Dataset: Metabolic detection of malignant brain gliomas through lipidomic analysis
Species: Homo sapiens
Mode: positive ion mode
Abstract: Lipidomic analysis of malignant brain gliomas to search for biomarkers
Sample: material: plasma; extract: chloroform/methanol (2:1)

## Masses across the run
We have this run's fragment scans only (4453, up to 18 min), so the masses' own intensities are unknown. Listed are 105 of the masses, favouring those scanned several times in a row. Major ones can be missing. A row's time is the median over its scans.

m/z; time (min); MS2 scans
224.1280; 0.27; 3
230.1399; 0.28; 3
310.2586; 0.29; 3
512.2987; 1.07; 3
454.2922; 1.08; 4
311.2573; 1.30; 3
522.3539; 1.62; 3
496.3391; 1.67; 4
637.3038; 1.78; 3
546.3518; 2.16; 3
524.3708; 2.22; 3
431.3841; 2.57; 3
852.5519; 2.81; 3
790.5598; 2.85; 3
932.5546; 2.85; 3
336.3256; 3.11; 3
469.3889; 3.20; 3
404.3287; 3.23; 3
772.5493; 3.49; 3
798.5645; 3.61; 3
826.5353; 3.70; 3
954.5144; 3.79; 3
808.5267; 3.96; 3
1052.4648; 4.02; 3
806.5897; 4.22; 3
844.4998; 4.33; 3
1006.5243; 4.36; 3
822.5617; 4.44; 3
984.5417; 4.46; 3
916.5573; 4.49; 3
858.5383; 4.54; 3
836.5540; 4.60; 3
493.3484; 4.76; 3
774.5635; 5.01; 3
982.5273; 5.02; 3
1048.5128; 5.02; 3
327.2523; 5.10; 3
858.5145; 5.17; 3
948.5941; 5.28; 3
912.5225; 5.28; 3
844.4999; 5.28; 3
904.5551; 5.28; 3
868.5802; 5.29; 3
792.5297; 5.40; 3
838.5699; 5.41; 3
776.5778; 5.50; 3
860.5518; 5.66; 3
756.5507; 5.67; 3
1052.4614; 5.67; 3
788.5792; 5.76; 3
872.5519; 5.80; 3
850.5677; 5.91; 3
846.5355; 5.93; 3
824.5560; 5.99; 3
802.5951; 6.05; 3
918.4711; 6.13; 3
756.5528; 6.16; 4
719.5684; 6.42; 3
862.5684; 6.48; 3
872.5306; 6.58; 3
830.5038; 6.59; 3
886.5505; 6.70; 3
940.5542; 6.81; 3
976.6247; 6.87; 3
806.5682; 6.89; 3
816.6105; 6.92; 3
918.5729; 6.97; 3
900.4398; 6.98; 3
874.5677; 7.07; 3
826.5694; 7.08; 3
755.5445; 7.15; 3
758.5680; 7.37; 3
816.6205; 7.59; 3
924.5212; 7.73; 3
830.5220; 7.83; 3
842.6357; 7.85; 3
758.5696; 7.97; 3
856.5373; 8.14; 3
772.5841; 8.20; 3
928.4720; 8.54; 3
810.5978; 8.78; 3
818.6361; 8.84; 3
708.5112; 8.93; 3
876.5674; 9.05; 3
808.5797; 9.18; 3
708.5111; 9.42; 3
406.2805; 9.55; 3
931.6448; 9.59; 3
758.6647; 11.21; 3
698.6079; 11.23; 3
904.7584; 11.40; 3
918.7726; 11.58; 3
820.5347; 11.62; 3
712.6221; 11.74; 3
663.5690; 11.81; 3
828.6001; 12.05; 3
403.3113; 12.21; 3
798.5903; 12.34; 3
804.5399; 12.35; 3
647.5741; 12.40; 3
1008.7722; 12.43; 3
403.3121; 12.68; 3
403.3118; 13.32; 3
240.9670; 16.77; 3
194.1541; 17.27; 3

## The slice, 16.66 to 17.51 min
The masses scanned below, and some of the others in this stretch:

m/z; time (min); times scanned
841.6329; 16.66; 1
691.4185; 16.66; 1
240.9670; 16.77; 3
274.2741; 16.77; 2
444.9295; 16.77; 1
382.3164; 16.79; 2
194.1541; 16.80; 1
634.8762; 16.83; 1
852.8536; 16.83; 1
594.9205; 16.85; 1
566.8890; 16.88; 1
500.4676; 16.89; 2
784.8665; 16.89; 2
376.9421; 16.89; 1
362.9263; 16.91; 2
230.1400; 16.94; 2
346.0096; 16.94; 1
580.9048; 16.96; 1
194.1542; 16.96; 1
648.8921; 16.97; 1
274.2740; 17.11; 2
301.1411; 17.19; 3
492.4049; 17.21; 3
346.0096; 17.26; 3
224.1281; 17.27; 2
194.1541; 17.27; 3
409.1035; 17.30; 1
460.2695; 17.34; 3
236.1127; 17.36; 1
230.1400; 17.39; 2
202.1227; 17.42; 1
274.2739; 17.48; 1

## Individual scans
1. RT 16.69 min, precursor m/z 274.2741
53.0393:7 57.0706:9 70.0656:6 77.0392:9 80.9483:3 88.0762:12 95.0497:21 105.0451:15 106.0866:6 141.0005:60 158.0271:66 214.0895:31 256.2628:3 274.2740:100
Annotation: Ion formula C16H36NO2+; adduct and structure open. Some main peaks are unassigned, so the spectrum may be mixed.

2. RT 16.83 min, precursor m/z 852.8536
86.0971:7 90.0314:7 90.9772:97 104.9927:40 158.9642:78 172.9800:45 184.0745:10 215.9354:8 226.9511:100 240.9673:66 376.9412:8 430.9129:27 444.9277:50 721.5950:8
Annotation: Likely salt cluster ion: C13H14O24Na13+. Estimated probability 0.70.

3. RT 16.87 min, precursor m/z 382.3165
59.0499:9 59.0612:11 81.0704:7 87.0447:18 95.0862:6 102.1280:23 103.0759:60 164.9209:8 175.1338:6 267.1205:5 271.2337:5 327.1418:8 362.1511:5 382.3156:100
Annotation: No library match. Candidate ion formulas, none certain: C20H40N5O2+, score 0.26. Small ions: 102.1280 C6H16N+, 95.0862 C7H11+, 87.0447 C4H7O2+, 81.0704 C6H9+, 59.0612 C2H7N2+, 59.0499 C3H7O+.

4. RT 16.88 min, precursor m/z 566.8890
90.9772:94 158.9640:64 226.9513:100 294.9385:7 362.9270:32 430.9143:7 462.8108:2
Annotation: Likely salt cluster ion. Estimated probability 0.80.

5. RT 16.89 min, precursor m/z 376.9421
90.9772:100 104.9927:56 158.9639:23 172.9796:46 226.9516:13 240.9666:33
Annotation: Likely salt cluster ion: C6H3O6F6Na4+. Estimated probability 0.94.

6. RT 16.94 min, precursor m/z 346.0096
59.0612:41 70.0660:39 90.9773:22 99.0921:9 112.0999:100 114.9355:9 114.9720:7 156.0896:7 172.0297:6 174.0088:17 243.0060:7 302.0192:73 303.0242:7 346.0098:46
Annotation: Likely iron adduct ion: FeC10H14N2O8+. Estimated probability 0.56.

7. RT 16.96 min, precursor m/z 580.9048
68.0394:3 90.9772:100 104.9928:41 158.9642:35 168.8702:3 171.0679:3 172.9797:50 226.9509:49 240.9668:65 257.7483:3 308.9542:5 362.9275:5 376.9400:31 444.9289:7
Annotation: Likely inorganic or metal-containing ion. Estimated probability 0.80.

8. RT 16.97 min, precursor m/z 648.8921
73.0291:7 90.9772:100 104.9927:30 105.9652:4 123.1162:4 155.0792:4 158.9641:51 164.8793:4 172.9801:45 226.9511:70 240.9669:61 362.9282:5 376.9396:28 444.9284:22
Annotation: Likely inorganic or metal-containing ion. Estimated probability 0.80.

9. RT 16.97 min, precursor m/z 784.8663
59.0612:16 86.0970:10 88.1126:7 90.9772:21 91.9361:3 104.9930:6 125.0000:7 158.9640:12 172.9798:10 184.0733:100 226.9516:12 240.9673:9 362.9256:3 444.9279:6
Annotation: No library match. No confident formula. Small ions: 88.1126 C5H14N+, 86.0970 C5H12N+, 59.0612 C2H7N2+.

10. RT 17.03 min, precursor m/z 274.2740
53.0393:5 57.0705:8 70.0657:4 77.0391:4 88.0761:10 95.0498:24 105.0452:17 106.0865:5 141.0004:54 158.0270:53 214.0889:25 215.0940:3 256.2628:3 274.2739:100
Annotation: Ion formula C16H36NO2+; adduct and structure open. Some main peaks are unassigned, so the spectrum may be mixed.

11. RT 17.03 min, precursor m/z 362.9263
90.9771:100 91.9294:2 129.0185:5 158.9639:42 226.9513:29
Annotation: Likely salt cluster ion. Estimated probability 0.94.

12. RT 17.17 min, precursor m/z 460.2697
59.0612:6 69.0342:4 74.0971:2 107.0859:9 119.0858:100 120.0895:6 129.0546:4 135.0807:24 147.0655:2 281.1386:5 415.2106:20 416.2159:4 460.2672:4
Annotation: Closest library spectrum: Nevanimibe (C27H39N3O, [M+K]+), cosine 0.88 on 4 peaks; too weak to name it. No confident formula. Small ions: 119.0858 C9H11+, 107.0859 C8H11+, 59.0612 C2H7N2+.

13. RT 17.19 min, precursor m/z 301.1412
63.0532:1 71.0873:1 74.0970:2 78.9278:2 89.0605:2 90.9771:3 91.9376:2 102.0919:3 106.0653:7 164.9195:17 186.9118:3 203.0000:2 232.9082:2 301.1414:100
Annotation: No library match. No confident formula. Small ions: 106.0653 C7H8N+, 89.0605 C4H9O2+, 74.0970 C4H12N+.

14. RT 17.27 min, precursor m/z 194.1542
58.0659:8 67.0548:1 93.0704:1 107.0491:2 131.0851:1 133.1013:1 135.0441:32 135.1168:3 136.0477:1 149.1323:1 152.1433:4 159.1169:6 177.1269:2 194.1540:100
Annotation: Likely formula C12H19NO ([M+H]+, ion C12H20NO+).

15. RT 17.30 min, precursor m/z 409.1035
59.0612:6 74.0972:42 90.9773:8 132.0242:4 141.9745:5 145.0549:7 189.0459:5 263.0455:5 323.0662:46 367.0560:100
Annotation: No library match. Candidate ion formulas, none certain: C19H19F2N2O4S+, score 0.28. Small ions: 74.0972 C4H12N+, 59.0612 C2H7N2+.

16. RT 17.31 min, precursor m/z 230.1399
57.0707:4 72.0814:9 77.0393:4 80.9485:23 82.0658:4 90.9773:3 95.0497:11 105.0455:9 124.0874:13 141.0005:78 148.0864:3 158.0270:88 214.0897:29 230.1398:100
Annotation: Tentative composition C12H16N5+. This spectrum alone may not be enough to confirm it. Some main peaks are unassigned, so the spectrum may be mixed.

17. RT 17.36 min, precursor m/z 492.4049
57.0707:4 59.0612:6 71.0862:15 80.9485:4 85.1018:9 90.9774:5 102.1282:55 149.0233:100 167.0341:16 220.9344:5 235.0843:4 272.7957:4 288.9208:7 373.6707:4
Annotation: Tentative composition C30H54NO4+. Estimated probability 0.81. Class: Benzene and substituted derivatives.
Peaks: 71.0862: C5H11+ | 85.1018: C6H13+ | 149.0233: C8H5O3+ | 167.0341: C8H7O4+

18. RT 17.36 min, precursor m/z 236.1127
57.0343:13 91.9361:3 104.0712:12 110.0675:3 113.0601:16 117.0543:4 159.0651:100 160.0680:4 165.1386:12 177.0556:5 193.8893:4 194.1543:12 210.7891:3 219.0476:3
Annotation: Likely triacetin, CC(=O)OCC(COC(C)=O)OC(C)=O or a close isomer (C9H14O6, [M+NH4]+). Estimated probability 0.82.
Chance of each structure for C9H14O6 [M+NH4]+: triacetin, CC(=O)OCC(COC(C)=O)OC(C)=O (0.41) | 1,1-diacetyloxypropan-2-yl acetate, CC(=O)OC(C)C(OC(C)=O)OC(C)=O (0.04) | not listed (0.55)
Peaks: 57.0343: C3H5O+ loss of C6H13NO5 | 113.0601: C6H9O2+ loss of C3H9NO4 | 117.0543: C5H9O3+ loss of C4H9NO3 | 159.0651: C7H11O4+ loss of C2H7NO2

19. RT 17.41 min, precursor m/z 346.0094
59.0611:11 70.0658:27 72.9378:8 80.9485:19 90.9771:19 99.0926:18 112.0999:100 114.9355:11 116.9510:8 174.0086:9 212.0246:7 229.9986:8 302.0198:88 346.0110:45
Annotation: Likely iron adduct ion: FeC10H14N2O8+. A better scan would help confirm this. Estimated probability 0.64.

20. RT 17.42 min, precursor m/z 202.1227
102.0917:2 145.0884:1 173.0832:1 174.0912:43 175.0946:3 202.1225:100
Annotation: Tentatively 6-ethoxy-2,4-dimethylquinoline, CCOc1ccc2nc(C)cc(C)c2c1 (C13H15NO, [M+H]+). Estimated probability 0.66.
Chance of each structure for C13H15NO [M+H]+: 6-ethoxy-2,4-dimethylquinoline, CCOc1ccc2nc(C)cc(C)c2c1 (0.66) | not listed (0.34)
Peaks: 102.0917: C5H12NO+ loss of C8H4 | 174.0912: C11H12NO+ loss of C2H4 | 202.1225: precursor

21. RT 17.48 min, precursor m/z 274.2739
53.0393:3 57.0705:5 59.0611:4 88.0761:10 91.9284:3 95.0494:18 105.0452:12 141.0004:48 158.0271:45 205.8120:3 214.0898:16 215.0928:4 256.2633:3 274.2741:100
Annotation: Ion formula C16H36NO2+; adduct and structure open.

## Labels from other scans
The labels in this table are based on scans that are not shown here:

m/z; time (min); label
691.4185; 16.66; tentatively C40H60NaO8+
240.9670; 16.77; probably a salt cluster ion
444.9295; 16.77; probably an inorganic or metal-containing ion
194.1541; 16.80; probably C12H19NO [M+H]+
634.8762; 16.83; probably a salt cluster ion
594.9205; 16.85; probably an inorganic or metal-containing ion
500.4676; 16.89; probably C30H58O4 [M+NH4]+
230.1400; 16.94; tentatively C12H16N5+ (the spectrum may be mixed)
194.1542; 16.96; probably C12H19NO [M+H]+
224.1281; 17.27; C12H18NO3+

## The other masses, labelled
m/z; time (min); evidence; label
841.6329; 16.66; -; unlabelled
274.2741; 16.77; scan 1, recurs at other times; probably C16H36NO2+ (the spectrum may be mixed) (perhaps background, or a peak's tail)
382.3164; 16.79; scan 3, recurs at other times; unlabelled (perhaps background, or a peak's tail)
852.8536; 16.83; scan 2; probably a salt cluster ion
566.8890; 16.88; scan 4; probably a salt cluster ion
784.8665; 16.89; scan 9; unlabelled
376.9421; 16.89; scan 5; probably a salt cluster ion
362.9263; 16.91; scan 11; probably a salt cluster ion
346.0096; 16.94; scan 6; probably an iron adduct ion
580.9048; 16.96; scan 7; probably an inorganic or metal-containing ion
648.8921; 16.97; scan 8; probably an inorganic or metal-containing ion
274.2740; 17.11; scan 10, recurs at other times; probably C16H36NO2+ (the spectrum may be mixed) (perhaps background, or a peak's tail)
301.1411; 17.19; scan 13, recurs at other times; unlabelled (perhaps background, or a peak's tail)
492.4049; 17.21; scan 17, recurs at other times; tentatively C30H54NO4+ (perhaps background, or a peak's tail)
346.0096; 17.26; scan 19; probably an iron adduct ion
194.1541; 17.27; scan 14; probably C12H19NO [M+H]+
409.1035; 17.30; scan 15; unlabelled
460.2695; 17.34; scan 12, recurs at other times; unlabelled (perhaps background, or a peak's tail)
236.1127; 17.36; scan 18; likely triacetin or an isomer, C9H14O6 [M+NH4]+
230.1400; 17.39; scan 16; tentatively C12H16N5+ (the spectrum may be mixed)
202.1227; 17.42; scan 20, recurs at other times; tentatively 6-ethoxy-2,4-dimethylquinoline, C13H15NO [M+H]+ (perhaps background, or a peak's tail)
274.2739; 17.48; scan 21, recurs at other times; probably C16H36NO2+ (perhaps background, or a peak's tail)